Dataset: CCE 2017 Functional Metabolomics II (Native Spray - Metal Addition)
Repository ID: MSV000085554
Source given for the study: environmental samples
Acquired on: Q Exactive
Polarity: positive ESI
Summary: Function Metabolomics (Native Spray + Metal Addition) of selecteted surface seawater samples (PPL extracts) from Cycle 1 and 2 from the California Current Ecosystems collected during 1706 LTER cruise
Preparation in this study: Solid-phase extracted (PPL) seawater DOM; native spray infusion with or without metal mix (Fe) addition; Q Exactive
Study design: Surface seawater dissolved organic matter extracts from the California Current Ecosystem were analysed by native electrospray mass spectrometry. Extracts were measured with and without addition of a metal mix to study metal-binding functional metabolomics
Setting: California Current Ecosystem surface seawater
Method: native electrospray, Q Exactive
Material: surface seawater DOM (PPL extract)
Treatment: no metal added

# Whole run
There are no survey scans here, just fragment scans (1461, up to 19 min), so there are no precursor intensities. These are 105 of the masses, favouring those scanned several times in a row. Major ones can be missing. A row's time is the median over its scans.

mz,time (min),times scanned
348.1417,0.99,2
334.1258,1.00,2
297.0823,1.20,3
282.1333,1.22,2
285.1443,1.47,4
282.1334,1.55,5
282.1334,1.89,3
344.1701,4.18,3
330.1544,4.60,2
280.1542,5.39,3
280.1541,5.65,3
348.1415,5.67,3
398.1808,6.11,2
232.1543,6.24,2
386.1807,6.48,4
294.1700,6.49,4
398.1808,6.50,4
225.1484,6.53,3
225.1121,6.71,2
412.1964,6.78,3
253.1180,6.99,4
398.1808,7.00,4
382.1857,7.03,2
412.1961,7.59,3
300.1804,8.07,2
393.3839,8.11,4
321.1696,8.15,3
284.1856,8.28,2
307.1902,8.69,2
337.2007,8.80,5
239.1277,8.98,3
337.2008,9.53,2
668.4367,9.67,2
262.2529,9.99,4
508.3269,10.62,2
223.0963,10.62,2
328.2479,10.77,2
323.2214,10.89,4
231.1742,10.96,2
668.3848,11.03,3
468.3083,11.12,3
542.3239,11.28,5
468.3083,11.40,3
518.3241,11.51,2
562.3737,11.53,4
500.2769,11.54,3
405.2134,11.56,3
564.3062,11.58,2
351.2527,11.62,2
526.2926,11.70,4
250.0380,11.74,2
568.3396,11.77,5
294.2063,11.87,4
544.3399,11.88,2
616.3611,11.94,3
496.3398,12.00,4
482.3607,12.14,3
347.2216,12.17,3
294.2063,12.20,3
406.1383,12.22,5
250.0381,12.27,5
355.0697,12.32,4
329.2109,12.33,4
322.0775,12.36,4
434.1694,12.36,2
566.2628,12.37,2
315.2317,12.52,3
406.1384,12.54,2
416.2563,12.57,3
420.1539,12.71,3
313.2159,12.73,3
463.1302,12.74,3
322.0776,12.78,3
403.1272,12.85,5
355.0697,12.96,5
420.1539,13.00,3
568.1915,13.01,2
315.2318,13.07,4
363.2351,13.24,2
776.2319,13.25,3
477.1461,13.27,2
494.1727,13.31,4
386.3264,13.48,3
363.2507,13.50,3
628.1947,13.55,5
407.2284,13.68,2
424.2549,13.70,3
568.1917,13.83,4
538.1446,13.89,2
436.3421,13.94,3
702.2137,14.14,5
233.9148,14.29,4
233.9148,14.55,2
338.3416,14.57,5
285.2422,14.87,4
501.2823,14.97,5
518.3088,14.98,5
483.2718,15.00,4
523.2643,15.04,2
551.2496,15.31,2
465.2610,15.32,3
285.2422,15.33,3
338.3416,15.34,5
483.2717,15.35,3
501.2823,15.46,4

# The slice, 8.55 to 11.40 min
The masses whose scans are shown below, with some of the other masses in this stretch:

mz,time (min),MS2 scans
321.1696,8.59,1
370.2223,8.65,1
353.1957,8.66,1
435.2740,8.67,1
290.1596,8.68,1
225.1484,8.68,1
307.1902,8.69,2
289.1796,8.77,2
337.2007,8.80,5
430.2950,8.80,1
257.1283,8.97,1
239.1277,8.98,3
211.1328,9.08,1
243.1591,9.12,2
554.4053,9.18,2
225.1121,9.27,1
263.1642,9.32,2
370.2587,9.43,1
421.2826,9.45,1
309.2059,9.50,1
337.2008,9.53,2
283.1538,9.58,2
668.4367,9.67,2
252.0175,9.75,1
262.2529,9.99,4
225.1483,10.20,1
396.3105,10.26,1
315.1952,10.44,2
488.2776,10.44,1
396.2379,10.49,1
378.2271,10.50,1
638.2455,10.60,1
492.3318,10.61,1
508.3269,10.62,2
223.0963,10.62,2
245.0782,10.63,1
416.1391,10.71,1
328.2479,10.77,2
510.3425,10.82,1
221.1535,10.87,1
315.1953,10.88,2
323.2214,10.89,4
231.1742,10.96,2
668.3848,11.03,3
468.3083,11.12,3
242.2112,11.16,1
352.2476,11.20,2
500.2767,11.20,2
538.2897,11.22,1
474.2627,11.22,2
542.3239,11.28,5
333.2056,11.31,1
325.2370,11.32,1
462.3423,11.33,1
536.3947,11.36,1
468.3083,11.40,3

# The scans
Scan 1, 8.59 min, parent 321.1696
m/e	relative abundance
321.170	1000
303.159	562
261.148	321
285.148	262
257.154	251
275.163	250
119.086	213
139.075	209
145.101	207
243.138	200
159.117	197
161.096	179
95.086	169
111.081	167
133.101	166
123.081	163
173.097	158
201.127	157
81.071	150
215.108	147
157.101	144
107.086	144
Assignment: C18H25O5+; most likely C18H24O5 as [M+H]+. No structure assigned.
Peak formulas, by exact mass: 81.071: C6H9+; 95.086: C7H11+; 107.086: C8H11+; 111.081: C7H11O+; 119.086: C9H11+; 123.081: C8H11O+; 139.075: C8H11O2+; 157.101: C12H13+; 159.117: C12H15+; 161.096: C11H13O+; 173.097: C12H13O+; 201.127: C14H17O+; 215.108: C14H15O2+; 243.138: C16H19O2+ (loss of C2H6O3); 257.154: C17H21O2+ (loss of CH2O2 + H2O); 303.159: C18H23O4+ (loss of H2O); 321.170: precursor

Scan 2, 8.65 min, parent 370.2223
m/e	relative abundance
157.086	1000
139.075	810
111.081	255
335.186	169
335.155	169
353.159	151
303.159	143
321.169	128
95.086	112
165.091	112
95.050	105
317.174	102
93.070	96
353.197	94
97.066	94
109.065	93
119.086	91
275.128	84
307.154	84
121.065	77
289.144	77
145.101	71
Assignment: C19H32NO6+; most likely C19H28O6 as [M+NH4]+. No structure assigned.
Peak formulas, by exact mass: 93.070: C7H9+; 95.050: C6H7O+; 95.086: C7H11+; 97.066: C6H9O+; 109.065: C7H9O+; 111.081: C7H11O+; 119.086: C9H11+; 121.065: C8H9O+; 139.075: C8H11O2+; 157.086: C8H13O3+; 165.091: C10H13O2+; 275.128: C16H19O4+; 289.144: C17H21O4+; 303.159: C18H23O4+; 307.154: C17H23O5+; 335.186: C19H27O5+ (loss of H2O + NH3); 353.197: C19H29O6+ (loss of NH3)

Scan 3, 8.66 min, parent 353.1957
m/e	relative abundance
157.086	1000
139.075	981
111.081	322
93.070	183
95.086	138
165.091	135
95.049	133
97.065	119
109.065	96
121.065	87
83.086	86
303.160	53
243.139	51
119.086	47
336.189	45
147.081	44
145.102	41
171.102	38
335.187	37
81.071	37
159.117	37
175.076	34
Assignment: Appears at about the same time as scan 2, and together they fit one molecule, C19H28O6, as [M+NH4]+ there and [M+H]+ here. The ion is then C19H29O6+.
Peak formulas, by exact mass: 83.086: C6H11+; 93.070: C7H9+; 95.049: C6H7O+; 95.086: C7H11+; 97.065: C6H9O+; 109.065: C7H9O+; 111.081: C7H11O+; 119.086: C9H11+; 121.065: C8H9O+; 139.075: C8H11O2+; 147.081: C10H11O+; 157.086: C8H13O3+; 165.091: C10H13O2+; 243.139: C16H19O2+; 303.160: C18H23O4+

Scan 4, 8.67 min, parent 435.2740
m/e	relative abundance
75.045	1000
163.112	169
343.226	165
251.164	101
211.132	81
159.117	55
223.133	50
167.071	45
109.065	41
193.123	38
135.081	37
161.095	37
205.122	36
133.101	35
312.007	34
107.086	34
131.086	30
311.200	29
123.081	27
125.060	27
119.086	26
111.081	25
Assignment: Ion formula C25H39O6+; adduct and structure open.
Peak formulas, by exact mass: 75.045: C3H7O2+; 109.065: C7H9O+; 159.117: C12H15+; 163.112: C11H15O+; 167.071: C9H11O3+; 223.133: C13H19O3+

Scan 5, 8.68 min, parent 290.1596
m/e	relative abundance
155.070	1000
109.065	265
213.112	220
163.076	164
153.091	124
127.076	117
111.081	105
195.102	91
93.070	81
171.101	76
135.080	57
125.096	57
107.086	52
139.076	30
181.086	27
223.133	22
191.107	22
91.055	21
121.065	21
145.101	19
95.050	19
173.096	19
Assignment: C13H24NO6+; most likely C13H20O6 as [M+NH4]+. No structure assigned.
Peak formulas, by exact mass: 93.070: C7H9+; 107.086: C8H11+; 109.065: C7H9O+; 111.081: C7H11O+; 125.096: C8H13O+; 127.076: C7H11O2+; 135.080: C9H11O+; 153.091: C9H13O2+; 155.070: C8H11O3+; 163.076: C10H11O2+; 171.101: C9H15O3+; 195.102: C11H15O3+; 213.112: C11H17O4+ (loss of C2H7NO2)

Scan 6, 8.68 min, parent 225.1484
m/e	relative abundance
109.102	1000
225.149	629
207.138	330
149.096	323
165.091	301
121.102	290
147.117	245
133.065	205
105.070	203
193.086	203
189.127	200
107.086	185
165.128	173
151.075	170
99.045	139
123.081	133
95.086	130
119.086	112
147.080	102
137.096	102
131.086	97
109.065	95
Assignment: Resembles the [M+H]+ spectrum of 7-methylidene-10-oxo-4-propan-2-ylundec-5-enoic acid (C=C(C=CC(CCC(=O)O)C(C)C)CCC(C)=O, m/z 253.1798); the precursor differs by -C2H4. Likely C13H20O3, observed as [M+H]+. The scaffold is a hypothesis.
Peak formulas, by exact mass: 95.086: C7H11+; 99.045: C5H7O2+; 105.070: C8H9+; 107.086: C8H11+; 109.065: C7H9O+; 109.102: C8H13+; 119.086: C9H11+; 123.081: C8H11O+; 131.086: C10H11+; 137.096: C9H13O+ (loss of C4H8O2); 147.080: C10H11O+; 147.117: C11H15+ (loss of C2H6O3); 149.096: C10H13O+ (loss of C3H8O2); 151.075: C9H11O2+ (loss of C4H10O); 165.091: C10H13O2+ (loss of C3H8O); 165.128: C11H17O+ (loss of C2H4O2); 189.127: C13H17O+ (loss of 2 H2O); 207.138: C13H19O2+ (loss of H2O); 225.149: precursor

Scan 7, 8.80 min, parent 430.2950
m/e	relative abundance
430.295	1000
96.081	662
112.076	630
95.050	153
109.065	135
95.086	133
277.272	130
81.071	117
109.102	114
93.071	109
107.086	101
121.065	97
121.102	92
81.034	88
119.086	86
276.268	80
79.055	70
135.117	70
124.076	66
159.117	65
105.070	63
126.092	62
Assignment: Ion formula C26H40NO4+; adduct and structure open.
Peak formulas, by exact mass: 79.055: C6H7+; 81.034: C5H5O+; 81.071: C6H9+; 93.071: C7H9+; 95.050: C6H7O+; 95.086: C7H11+; 96.081: C6H10N+; 105.070: C8H9+; 107.086: C8H11+; 109.065: C7H9O+; 109.102: C8H13+; 112.076: C6H10NO+; 119.086: C9H11+; 121.065: C8H9O+; 124.076: C7H10NO+; 126.092: C7H12NO+; 135.117: C10H15+; 159.117: C12H15+; 430.295: precursor

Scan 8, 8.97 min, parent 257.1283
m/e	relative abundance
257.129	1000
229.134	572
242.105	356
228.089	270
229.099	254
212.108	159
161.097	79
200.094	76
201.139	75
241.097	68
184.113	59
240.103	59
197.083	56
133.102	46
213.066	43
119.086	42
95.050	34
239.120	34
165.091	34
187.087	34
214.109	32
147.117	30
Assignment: Ion formula C15H17N2O2+; adduct and structure open.
Peak formulas, by exact mass: 95.050: C6H7O+; 119.086: C9H11+; 147.117: C11H15+; 161.097: C11H13O+ (loss of C4H4N2O); 165.091: C10H13O2+ (loss of C5H4N2); 184.113: C13H14N+ (loss of C2H3NO2); 187.087: C11H11N2O+ (loss of C4H6O); 201.139: C13H17N2+ (loss of C2O2); 212.108: C14H14NO+ (loss of CH3NO); 213.066: C12H9N2O2+ (loss of C3H8); 229.099: C13H13N2O2+ (loss of C2H4); 229.134: C14H17N2O+ (loss of CO); 240.103: C15H14NO2+ (loss of NH3); 241.097: C14H13N2O2+ (loss of CH4); 242.105: C14H14N2O2+•; 257.129: precursor

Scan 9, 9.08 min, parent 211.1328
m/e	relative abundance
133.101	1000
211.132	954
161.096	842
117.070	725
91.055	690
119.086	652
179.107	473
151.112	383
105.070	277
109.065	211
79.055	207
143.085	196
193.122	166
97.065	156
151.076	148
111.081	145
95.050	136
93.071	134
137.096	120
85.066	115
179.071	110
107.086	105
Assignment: Ion formula C12H19O3+; adduct and structure open.
Peak formulas, by exact mass: 79.055: C6H7+; 85.066: C5H9O+; 91.055: C7H7+; 93.071: C7H9+; 95.050: C6H7O+; 97.065: C6H9O+; 105.070: C8H9+; 107.086: C8H11+; 109.065: C7H9O+; 111.081: C7H11O+; 117.070: C9H9+; 119.086: C9H11+ (loss of C3H8O3); 137.096: C9H13O+ (loss of C3H6O2); 143.085: C11H11+; 151.076: C9H11O2+ (loss of C3H8O); 151.112: C10H15O+ (loss of C2H4O2); 161.096: C11H13O+; 179.107: C11H15O2+ (loss of CH4O); 193.122: C12H17O2+ (loss of H2O); 211.132: precursor

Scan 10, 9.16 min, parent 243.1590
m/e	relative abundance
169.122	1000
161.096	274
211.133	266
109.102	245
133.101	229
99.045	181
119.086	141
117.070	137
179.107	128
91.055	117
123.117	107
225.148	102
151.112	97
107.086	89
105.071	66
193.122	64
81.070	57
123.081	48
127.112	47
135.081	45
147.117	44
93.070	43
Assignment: Ion formula C13H23O4+; adduct and structure open.
Peak formulas, by exact mass: 81.070: C6H9+; 91.055: C7H7+; 93.070: C7H9+; 99.045: C5H7O2+; 105.071: C8H9+; 107.086: C8H11+; 109.102: C8H13+; 117.070: C9H9+; 119.086: C9H11+; 123.081: C8H11O+; 123.117: C9H15+; 127.112: C8H15O+; 147.117: C11H15+; 151.112: C10H15O+ (loss of C3H8O3); 161.096: C11H13O+; 169.122: C10H17O2+ (loss of C3H6O2); 179.107: C11H15O2+; 193.122: C12H17O2+; 211.133: C12H19O3+ (loss of CH4O)

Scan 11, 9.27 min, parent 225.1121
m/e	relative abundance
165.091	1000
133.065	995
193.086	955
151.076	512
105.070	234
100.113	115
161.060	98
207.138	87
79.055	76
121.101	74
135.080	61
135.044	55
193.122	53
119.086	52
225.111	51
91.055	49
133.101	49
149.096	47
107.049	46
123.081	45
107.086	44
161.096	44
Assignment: Ion formula C12H17O4+; adduct and structure open.
Peak formulas, by exact mass: 79.055: C6H7+; 91.055: C7H7+; 105.070: C8H9+; 107.049: C7H7O+; 107.086: C8H11+; 119.086: C9H11+; 123.081: C8H11O+; 133.065: C9H9O+ (loss of C3H8O3); 135.044: C8H7O2+ (loss of C4H10O2); 135.080: C9H11O+ (loss of C3H6O3); 149.096: C10H13O+ (loss of C2H4O3); 151.076: C9H11O2+ (loss of C3H6O2); 161.060: C10H9O2+; 161.096: C11H13O+ (loss of CH2O2 + H2O); 165.091: C10H13O2+ (loss of C2H4O2); 193.086: C11H13O3+ (loss of CH4O); 225.111: precursor

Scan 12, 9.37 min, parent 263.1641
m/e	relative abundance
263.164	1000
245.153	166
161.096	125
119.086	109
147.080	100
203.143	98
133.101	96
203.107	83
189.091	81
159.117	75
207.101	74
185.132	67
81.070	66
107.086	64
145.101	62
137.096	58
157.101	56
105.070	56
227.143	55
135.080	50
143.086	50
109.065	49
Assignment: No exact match. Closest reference: parthenolide, C=C1C(=O)OC2C1CCC(C)=CCCC1(C)OC21 ([M+H]+ 249.1485), shifted by +14.0157 (+CH2). That gives C16H22O3 ([M+H]+). The formula is firmer than the structure.
Peak formulas, by exact mass: 81.070: C6H9+; 105.070: C8H9+; 107.086: C8H11+; 109.065: C7H9O+; 119.086: C9H11+; 135.080: C9H11O+; 137.096: C9H13O+; 143.086: C11H11+; 147.080: C10H11O+; 157.101: C12H13+; 159.117: C12H15+; 161.096: C11H13O+; 185.132: C14H17+ (loss of C2H6O3); 189.091: C12H13O2+ (loss of C4H10O); 203.107: C13H15O2+ (loss of C3H8O); 227.143: C16H19O+ (loss of 2 H2O); 245.153: C16H21O2+ (loss of H2O); 263.164: precursor

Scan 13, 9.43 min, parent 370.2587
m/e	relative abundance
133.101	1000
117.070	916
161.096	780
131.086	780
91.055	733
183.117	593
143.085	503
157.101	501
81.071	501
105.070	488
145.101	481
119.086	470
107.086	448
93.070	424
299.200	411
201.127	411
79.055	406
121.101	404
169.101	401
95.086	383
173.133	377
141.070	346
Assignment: Ion formula C20H36NO5+; adduct and structure open.
Peak formulas, by exact mass: 79.055: C6H7+; 81.071: C6H9+; 91.055: C7H7+; 93.070: C7H9+; 95.086: C7H11+; 105.070: C8H9+; 107.086: C8H11+; 117.070: C9H9+; 119.086: C9H11+; 131.086: C10H11+; 141.070: C11H9+; 143.085: C11H11+; 157.101: C12H13+; 161.096: C11H13O+; 169.101: C13H13+; 173.133: C13H17+; 183.117: C14H15+; 299.200: C20H27O2+

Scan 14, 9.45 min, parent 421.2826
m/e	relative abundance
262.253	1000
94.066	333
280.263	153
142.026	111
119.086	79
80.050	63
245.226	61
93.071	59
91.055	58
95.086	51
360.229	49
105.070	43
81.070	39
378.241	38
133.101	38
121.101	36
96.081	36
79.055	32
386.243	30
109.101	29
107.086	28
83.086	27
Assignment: C20H42N2O5P+; most likely C20H41N2O5P as [M+H]+. No structure assigned.
Chance of each structure for C20H41N2O5P [M+H]+: CCCCCCCCCC=CCCC=CC(O)C(N)COP(=O)(O)OCCN (in silico) 16%; other 84%
Peak formulas, by exact mass: 80.050: C5H6N+; 91.055: C7H7+; 93.071: C7H9+; 94.066: C6H8N+; 95.086: C7H11+; 105.070: C8H9+; 119.086: C9H11+; 142.026: C2H9NO4P+; 245.226: C18H29+; 262.253: C18H32N+

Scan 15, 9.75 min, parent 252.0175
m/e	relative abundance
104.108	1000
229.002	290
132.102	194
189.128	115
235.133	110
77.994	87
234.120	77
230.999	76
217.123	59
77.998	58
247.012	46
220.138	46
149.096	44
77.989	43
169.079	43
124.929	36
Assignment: Unassigned.

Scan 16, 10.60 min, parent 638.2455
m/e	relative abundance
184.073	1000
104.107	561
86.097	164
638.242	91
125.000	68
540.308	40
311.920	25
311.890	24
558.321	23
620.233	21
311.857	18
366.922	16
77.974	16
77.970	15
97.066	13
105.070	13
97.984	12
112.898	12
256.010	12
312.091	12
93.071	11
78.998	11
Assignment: Fragments with one fitting formula: 104.107 C5H14NO+, 86.097 C5H12N+.

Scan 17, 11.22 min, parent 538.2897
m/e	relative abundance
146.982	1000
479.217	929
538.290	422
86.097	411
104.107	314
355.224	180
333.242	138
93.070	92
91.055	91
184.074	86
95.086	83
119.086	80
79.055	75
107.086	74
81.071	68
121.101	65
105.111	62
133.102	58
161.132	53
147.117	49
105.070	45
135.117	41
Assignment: C26H46NNaO7P+; most likely C26H46NO7P as [M+Na]+. No structure assigned.
Peak formulas, by exact mass: 79.055: C6H7+; 81.071: C6H9+; 86.097: C5H12N+; 91.055: C7H7+; 93.070: C7H9+; 95.086: C7H11+; 104.107: C5H14NO+; 105.070: C8H9+; 107.086: C8H11+; 119.086: C9H11+; 135.117: C10H15+; 146.982: C2H5NaO4P+; 147.117: C11H15+; 161.132: C12H17+; 333.242: C19H34NaO3+; 479.217: C23H37NaO7P+ (loss of C3H9N); 538.290: precursor

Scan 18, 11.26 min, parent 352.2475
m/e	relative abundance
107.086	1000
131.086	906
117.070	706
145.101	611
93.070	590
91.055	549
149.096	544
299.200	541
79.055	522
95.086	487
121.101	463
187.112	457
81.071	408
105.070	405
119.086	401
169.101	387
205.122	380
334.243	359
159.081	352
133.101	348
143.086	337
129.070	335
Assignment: C20H34NO4+; most likely C20H30O4 as [M+NH4]+. No structure assigned.
Peak formulas, by exact mass: 79.055: C6H7+; 81.071: C6H9+; 91.055: C7H7+; 93.070: C7H9+; 95.086: C7H11+; 105.070: C8H9+; 107.086: C8H11+; 117.070: C9H9+; 119.086: C9H11+; 129.070: C10H9+; 131.086: C10H11+; 143.086: C11H11+; 149.096: C10H13O+; 159.081: C11H11O+; 169.101: C13H13+; 187.112: C13H15O+; 205.122: C13H17O2+; 299.200: C20H27O2+ (loss of 2 H2O + NH3)

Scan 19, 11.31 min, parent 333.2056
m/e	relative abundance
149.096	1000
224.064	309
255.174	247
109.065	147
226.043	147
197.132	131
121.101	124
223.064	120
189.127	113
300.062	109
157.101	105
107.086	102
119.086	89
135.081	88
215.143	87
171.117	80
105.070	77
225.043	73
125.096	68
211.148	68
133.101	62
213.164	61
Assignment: Ion formula C20H29O4+; adduct and structure open.
Peak formulas, by exact mass: 105.070: C8H9+; 107.086: C8H11+; 109.065: C7H9O+; 119.086: C9H11+; 125.096: C8H13O+; 135.081: C9H11O+; 149.096: C10H13O+; 157.101: C12H13+; 171.117: C13H15+; 189.127: C13H17O+; 197.132: C15H17+; 211.148: C16H19+; 213.164: C16H21+; 215.143: C15H19O+; 255.174: C18H23O+ (loss of C2H6O3)

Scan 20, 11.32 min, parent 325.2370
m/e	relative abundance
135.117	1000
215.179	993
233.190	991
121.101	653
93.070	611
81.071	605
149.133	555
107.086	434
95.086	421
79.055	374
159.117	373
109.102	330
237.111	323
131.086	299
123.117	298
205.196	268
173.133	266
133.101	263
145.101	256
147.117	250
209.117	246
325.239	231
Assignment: Ion formula C19H33O4+; adduct and structure open.
Peak formulas, by exact mass: 79.055: C6H7+; 81.071: C6H9+; 93.070: C7H9+; 95.086: C7H11+; 107.086: C8H11+; 109.102: C8H13+; 123.117: C9H15+; 131.086: C10H11+; 135.117: C10H15+; 147.117: C11H15+; 149.133: C11H17+; 159.117: C12H15+; 173.133: C13H17+; 205.196: C15H25+; 209.117: C12H17O3+; 215.179: C16H23+; 233.190: C16H25O+ (loss of C3H8O3); 325.239: precursor

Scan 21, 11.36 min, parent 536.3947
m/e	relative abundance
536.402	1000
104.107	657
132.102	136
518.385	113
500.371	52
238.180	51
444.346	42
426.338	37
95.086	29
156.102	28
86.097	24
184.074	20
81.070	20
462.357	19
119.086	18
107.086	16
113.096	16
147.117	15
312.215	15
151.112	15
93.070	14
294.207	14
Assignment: Likely siloxane background ion. This scan alone may not settle the call.

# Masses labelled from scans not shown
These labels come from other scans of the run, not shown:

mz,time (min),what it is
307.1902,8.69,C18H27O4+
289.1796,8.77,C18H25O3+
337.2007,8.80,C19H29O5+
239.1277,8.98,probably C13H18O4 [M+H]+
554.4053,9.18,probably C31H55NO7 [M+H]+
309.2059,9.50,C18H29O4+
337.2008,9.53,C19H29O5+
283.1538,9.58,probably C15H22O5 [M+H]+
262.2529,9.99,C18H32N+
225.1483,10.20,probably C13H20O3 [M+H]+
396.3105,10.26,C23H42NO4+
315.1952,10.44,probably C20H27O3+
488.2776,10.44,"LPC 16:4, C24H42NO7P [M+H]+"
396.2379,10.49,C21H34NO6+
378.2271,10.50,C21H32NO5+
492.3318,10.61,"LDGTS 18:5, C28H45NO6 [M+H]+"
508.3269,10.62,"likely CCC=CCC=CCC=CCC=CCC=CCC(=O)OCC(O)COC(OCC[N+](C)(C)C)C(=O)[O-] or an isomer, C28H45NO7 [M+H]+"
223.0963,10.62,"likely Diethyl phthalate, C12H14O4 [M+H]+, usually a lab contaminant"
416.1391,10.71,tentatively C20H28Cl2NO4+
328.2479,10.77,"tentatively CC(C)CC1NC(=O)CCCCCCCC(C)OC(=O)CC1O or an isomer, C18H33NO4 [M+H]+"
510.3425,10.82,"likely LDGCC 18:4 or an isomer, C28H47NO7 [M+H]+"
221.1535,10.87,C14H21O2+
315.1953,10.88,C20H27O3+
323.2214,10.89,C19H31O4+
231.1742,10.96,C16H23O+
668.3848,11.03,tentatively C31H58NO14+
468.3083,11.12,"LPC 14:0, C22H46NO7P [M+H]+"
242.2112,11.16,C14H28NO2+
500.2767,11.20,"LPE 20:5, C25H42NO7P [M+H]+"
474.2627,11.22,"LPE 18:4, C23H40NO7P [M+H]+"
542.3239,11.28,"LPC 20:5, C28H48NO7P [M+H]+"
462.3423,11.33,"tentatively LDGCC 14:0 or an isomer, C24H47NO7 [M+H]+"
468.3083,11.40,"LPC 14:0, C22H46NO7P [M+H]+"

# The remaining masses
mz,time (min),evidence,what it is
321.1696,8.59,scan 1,probably C18H24O5 [M+H]+
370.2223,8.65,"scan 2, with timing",probably [M+NH4]+ of the molecule that gives 353.1957 (C19H28O6)
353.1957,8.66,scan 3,probably C19H28O6 [M+H]+
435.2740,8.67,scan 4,C25H39O6+
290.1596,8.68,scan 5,probably C13H20O6 [M+NH4]+
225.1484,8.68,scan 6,probably C13H20O3 [M+H]+
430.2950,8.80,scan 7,C26H40NO4+
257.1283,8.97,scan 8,C15H17N2O2+
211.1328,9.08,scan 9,C12H19O3+
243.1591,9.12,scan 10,C13H23O4+
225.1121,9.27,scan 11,C12H17O4+
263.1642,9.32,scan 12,probably C16H22O3 [M+H]+
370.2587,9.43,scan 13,C20H36NO5+
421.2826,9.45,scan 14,probably C20H41N2O5P [M+H]+
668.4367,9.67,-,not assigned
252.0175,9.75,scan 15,not assigned
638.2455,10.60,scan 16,not assigned
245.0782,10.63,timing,"probably [M+Na]+ of the molecule that gives 223.0963 (likely Diethyl phthalate), usually a lab contaminant"
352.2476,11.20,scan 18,probably C20H30O4 [M+NH4]+
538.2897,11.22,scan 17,probably C26H46NO7P [M+Na]+
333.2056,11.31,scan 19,C20H29O4+
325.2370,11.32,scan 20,C19H33O4+
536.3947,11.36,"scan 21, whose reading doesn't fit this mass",not assigned

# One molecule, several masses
- At 8.66 min, 2 masses probably come from one molecule, C19H28O6: 353.1957 [M+H]+ and 370.2223 [M+NH4]+.
- At 10.62 min, 2 masses probably come from one molecule, likely Diethyl phthalate (C12H14O4), usually a lab contaminant: 223.0963 [M+H]+ and 245.0782 [M+Na]+.